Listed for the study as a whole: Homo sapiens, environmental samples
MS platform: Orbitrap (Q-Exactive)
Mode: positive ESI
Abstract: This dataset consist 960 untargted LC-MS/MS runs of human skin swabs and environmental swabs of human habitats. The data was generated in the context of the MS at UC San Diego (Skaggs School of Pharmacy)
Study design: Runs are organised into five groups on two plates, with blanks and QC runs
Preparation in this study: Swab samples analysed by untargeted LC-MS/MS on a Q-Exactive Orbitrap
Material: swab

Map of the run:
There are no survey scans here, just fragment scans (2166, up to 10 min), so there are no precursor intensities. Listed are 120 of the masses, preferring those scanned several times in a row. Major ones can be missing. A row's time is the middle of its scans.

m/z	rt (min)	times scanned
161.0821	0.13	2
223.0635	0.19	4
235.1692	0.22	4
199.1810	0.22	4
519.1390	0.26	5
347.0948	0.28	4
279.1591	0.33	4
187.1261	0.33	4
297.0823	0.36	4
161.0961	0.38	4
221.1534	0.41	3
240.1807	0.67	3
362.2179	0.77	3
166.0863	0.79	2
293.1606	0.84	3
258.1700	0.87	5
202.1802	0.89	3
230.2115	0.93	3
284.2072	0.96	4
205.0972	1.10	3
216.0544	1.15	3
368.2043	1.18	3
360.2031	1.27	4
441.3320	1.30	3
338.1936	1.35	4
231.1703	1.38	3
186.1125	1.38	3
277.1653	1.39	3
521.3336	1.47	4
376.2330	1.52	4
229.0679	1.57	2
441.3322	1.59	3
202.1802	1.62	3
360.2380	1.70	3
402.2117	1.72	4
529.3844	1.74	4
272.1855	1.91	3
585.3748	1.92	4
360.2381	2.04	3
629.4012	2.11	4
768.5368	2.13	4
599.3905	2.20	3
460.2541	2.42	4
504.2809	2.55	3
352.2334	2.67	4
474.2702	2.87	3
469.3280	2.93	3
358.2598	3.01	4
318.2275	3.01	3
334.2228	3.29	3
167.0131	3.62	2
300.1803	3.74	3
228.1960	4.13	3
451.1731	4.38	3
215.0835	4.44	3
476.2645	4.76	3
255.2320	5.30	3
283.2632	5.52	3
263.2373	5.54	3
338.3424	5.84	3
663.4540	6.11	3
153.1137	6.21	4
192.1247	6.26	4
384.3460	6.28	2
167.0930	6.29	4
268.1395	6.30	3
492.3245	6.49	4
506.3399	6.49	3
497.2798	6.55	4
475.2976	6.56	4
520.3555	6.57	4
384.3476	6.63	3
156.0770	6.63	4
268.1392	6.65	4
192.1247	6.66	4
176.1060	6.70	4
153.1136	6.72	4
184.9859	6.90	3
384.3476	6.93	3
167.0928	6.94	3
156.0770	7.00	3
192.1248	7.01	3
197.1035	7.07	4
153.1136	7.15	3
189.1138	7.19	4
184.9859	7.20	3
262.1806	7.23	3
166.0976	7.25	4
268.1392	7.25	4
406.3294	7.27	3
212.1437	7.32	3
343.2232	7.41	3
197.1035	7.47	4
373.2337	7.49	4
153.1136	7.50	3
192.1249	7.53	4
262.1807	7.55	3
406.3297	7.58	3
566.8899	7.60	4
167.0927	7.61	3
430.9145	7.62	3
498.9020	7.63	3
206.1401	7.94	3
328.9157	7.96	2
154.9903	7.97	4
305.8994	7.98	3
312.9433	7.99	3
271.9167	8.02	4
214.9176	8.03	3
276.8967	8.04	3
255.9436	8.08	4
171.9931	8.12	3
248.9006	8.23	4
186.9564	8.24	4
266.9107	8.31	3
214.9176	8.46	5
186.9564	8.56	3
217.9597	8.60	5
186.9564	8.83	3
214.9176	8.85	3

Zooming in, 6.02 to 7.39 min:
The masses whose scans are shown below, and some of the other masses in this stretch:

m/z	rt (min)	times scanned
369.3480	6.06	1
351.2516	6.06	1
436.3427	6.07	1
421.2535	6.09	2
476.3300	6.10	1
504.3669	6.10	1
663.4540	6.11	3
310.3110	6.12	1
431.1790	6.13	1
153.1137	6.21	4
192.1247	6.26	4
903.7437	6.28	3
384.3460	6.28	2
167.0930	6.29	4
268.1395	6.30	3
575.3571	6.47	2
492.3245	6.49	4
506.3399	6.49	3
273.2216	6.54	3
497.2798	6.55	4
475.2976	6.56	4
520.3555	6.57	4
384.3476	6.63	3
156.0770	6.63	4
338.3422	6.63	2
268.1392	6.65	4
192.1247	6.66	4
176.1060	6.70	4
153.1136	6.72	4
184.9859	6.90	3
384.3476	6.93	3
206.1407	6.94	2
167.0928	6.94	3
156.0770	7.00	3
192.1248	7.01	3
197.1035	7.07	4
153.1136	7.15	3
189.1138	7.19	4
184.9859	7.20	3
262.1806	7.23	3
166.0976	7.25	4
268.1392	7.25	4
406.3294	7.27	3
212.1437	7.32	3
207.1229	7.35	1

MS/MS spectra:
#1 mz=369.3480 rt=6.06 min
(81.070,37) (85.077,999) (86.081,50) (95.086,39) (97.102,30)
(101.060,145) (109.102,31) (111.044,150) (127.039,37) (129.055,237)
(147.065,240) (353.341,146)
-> Ion formula probably C22H45N2O2+.
Candidates for C22H44N2O2 [M+H]+, with the chance of each:
CCCCCCCCCCCCCCCCCC(=O)NCCCC(N)=O (in silico) (0.17)
not listed (0.83)
Peak formulas, by exact mass:
111.044 C6H7O2+
101.060 C5H9O2+
85.077 C4H9N2+

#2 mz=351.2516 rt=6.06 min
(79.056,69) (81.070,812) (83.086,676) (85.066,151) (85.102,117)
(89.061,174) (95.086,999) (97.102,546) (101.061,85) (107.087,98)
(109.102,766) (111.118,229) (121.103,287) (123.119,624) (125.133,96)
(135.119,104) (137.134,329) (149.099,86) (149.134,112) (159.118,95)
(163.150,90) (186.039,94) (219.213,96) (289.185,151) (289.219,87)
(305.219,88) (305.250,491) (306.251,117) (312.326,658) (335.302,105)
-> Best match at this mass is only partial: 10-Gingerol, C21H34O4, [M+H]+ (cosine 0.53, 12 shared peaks). Fragments with one fitting formula: 125.133 C9H17+, 109.102 C8H13+, 97.102 C7H13+, 95.086 C7H11+, 85.102 C6H13+, 83.086 C6H11+, 81.070 C6H9+.

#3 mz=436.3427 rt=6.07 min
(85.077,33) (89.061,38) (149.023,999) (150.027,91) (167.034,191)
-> Ion formula probably C26H46NO4+. This ion alone may not settle the call.
Peak formulas, by exact mass:
167.034 C8H7O4+
149.023 C8H5O3+

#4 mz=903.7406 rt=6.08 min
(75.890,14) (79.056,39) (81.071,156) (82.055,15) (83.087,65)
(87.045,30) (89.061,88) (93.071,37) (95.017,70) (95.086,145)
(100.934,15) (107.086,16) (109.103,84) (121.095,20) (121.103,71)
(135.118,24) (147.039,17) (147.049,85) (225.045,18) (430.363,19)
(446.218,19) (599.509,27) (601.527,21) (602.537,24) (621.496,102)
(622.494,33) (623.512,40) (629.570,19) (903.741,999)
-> Composition C57H100NaO6+; not identified further. This scan alone may not settle the call.

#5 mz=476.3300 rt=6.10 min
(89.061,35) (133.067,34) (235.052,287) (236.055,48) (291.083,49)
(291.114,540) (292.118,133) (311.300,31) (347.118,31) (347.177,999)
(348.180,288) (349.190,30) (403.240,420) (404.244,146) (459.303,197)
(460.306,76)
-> [M+NH4]+ of C28H43O3P; best candidate, uncertain: bis(2,4-ditert-butylphenyl) hydrogen phosphite, CC(C)(C)c1ccc(OP(O)Oc2ccc(C(C)(C)C)cc2C(C)(C)C)c(C(C)(C)C)c1. Class: Benzene and substituted derivatives.
Candidates for C28H43O3P [M+NH4]+, with the chance of each:
bis(2,4-ditert-butylphenyl) hydrogen phosphite, CC(C)(C)c1ccc(OP(O)Oc2ccc(C(C)(C)C)cc2C(C)(C)C)c(C(C)(C)C)c1 (0.58)
not listed (0.42)
Peak formulas, by exact mass:
459.303 C28H44O3P+ (loss of NH3)
403.240 C24H36O3P+ (loss of C4H11N)
347.177 C20H28O3P+
291.114 C16H20O3P+
235.052 C12H12O3P+

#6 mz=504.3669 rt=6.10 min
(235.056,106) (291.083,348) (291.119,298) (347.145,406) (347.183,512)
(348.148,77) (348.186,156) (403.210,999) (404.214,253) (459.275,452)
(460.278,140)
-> Ion formula probably C25H55KNO6+. This ion alone may not settle the call. Some main peaks are unassigned, so the spectrum may be mixed.

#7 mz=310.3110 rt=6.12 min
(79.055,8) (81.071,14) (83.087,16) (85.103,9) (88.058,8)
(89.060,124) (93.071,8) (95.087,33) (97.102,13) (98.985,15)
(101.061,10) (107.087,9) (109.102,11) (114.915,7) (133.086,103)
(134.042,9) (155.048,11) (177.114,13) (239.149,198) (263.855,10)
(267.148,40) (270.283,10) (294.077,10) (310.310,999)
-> Composition C20H40NO+; not identified further. This scan alone may not settle the call.

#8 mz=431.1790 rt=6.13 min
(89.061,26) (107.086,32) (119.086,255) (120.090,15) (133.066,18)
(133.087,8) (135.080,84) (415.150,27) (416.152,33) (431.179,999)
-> Ranked ion formulas (unconfirmed): C20H28N2NaO7+ 0.21. Fragments with one fitting formula: 135.080 C9H11O+, 119.086 C9H11+, 107.086 C8H11+.

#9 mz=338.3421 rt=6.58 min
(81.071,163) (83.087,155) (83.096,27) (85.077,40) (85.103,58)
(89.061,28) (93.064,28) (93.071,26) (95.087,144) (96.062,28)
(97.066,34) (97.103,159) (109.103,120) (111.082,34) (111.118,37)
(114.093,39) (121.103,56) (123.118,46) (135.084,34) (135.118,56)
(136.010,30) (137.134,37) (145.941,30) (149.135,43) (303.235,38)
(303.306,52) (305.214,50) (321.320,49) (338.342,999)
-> Composition C22H44NO+; not identified further. This scan alone may not settle the call.

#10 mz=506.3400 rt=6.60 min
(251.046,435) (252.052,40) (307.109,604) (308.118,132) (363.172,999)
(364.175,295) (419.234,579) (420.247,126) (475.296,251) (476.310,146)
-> Ranked ion formulas (unconfirmed): C29H49NO4P+ 0.22.

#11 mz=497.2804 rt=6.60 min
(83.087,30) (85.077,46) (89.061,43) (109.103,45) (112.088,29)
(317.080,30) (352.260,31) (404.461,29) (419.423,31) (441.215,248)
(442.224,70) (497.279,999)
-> Ion formula probably C24H41N4O5S+. This scan alone may not settle the call.

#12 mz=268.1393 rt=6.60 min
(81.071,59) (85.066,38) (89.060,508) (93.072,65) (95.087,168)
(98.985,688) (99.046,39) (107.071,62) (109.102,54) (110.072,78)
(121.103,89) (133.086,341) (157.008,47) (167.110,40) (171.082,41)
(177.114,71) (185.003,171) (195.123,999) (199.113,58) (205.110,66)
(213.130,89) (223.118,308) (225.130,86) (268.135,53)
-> Ion formula probably C10H22NO7+. This spectrum alone may not be enough to confirm it.
Peak formulas, by exact mass:
223.118 C9H19O6+ (loss of CH3NO)
195.123 C8H19O5+ (loss of C2H3NO2)
133.086 C6H13O3+
107.071 C4H11O3+
89.060 C4H9O2+
81.071 C6H9+

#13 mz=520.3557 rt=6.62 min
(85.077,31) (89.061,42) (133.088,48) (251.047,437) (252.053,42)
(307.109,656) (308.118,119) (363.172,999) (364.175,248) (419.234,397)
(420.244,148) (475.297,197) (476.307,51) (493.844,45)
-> [M+NH4]+ of C30H47O4P; best candidate, uncertain: bis(2,4-ditert-butylphenyl) ethyl phosphate, CCOP(=O)(Oc1ccc(C(C)(C)C)cc1C(C)(C)C)Oc1ccc(C(C)(C)C)cc1C(C)(C)C.
Candidates for C30H47O4P [M+NH4]+, with the chance of each:
bis(2,4-ditert-butylphenyl) ethyl phosphate, CCOP(=O)(Oc1ccc(C(C)(C)C)cc1C(C)(C)C)Oc1ccc(C(C)(C)C)cc1C(C)(C)C (0.67)
not listed (0.33)
Peak formulas, by exact mass:
475.297 C28H44O4P+ (loss of C2H7N)
420.244 C24H37O4P+•
363.172 C20H28O4P+
308.118 C16H21O4P+•
307.109 C16H20O4P+
251.047 C12H12O4P+

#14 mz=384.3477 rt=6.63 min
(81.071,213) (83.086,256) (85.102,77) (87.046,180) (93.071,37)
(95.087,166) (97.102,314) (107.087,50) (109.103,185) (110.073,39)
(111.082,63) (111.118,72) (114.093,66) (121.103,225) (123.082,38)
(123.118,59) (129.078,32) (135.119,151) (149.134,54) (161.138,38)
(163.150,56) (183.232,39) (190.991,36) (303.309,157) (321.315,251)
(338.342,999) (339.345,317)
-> Ion C23H46NO3+, likely [M+H]+ of C23H45NO3; structure open. This scan alone may not settle the call.
Peak formulas, by exact mass:
338.342 C22H44NO+ (loss of CH2O2)
321.315 C22H41O+ (loss of CH5NO2)
111.118 C8H15+
97.102 C7H13+
83.086 C6H11+

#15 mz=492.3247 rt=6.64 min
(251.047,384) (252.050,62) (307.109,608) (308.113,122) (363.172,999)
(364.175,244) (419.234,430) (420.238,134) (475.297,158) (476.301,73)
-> [M+NH4]+ of C28H43O4P; best candidate, uncertain: bis(2,4-ditert-butylphenyl) hydrogen phosphate, CC(C)(C)c1ccc(OP(=O)(O)Oc2ccc(C(C)(C)C)cc2C(C)(C)C)c(C(C)(C)C)c1. Class: Organic phosphoric acids and derivatives.
Candidates for C28H43O4P [M+NH4]+, with the chance of each:
bis(2,4-ditert-butylphenyl) hydrogen phosphate, CC(C)(C)c1ccc(OP(=O)(O)Oc2ccc(C(C)(C)C)cc2C(C)(C)C)c(C(C)(C)C)c1 (0.64)
bis(2,6-ditert-butylphenyl) hydrogen phosphate, CC(C)(C)c1cccc(C(C)(C)C)c1OP(=O)(O)Oc1c(C(C)(C)C)cccc1C(C)(C)C (0.04)
bis(3,5-ditert-butylphenyl) hydrogen phosphate, CC(C)(C)c1cc(OP(=O)(O)Oc2cc(C(C)(C)C)cc(C(C)(C)C)c2)cc(C(C)(C)C)c1 (0.03)
not listed (0.29)
Peak formulas, by exact mass:
475.297 C28H44O4P+ (loss of NH3)
419.234 C24H36O4P+ (loss of C4H11N)
363.172 C20H28O4P+
307.109 C16H20O4P+
251.047 C12H12O4P+

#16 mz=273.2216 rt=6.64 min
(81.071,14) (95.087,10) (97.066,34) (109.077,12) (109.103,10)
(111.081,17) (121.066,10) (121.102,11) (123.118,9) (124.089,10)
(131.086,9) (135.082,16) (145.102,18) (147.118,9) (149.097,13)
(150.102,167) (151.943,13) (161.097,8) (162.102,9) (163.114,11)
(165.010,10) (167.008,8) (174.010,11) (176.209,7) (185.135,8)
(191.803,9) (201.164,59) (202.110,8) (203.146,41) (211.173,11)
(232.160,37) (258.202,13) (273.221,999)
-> Ion C19H29O+, likely [M+H]+ of C19H28O; structure open.

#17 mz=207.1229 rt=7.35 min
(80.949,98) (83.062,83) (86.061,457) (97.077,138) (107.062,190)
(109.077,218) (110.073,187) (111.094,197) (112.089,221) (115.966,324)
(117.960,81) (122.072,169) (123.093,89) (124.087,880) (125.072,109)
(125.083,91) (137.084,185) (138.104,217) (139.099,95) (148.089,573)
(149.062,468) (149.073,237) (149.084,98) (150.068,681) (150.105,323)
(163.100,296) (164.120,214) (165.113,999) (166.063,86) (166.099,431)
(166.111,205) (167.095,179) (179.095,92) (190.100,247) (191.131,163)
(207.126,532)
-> Precursor loses C2H2O to 165.113. Fragments with one fitting formula: 124.087 C6H10N3+.

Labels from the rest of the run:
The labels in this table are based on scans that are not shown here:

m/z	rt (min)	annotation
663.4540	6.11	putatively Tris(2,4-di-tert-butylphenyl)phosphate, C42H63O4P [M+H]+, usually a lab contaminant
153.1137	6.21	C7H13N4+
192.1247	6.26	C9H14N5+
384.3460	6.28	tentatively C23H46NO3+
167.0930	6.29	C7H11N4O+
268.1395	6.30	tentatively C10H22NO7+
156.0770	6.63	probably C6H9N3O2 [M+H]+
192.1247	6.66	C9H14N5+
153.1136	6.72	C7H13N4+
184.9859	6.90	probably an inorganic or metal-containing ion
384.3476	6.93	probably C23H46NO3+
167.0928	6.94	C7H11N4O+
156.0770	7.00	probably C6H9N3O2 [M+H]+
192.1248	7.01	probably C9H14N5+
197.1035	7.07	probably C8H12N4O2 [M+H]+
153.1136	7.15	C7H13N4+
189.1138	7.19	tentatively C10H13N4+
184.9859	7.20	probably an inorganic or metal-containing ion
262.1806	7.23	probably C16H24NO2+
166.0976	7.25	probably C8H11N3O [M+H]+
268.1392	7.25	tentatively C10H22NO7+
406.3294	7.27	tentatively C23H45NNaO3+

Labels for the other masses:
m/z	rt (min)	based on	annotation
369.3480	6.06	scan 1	tentatively C22H45N2O2+
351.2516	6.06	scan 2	no label
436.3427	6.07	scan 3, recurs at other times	tentatively C26H46NO4+ (perhaps background, or a peak's tail)
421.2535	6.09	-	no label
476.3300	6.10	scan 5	tentatively bis(2,4-ditert-butylphenyl) hydrogen phosphite, C28H43O3P [M+NH4]+, usually a lab contaminant
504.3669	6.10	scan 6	tentatively C25H55KNO6+ (the spectrum may be mixed)
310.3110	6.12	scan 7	probably C20H40NO+
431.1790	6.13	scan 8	no label
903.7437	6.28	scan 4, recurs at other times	probably C57H100NaO6+ (perhaps background, or a peak's tail)
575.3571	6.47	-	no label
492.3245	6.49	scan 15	tentatively bis(2,4-ditert-butylphenyl) hydrogen phosphate, C28H43O4P [M+NH4]+, usually a lab contaminant
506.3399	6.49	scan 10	no label
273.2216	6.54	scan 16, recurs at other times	probably C19H28O [M+H]+ (perhaps background, or a peak's tail)
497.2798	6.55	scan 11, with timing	tentatively C24H41N4O5S+, though it may just be [M+Na]+ of the molecule that gives 492.3245 (C28H43O4P), usually a lab contaminant
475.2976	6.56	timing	probably [M+H]+ of the molecule that gives 492.3245 (C28H43O4P), usually a lab contaminant
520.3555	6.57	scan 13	tentatively bis(2,4-ditert-butylphenyl) ethyl phosphate, C30H47O4P [M+NH4]+, usually a lab contaminant
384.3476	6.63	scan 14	probably C23H45NO3 [M+H]+
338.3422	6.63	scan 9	probably C22H44NO+
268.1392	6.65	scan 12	tentatively C10H22NO7+
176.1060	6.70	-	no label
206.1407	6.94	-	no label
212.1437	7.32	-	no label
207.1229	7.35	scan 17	no label

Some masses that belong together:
- At 6.49 min, 2 masses probably come from one molecule, tentatively bis(2,4-ditert-butylphenyl) hydrogen phosphate (C28H43O4P), usually a lab contaminant: 492.3245 [M+NH4]+ and 475.2976 [M+H]+.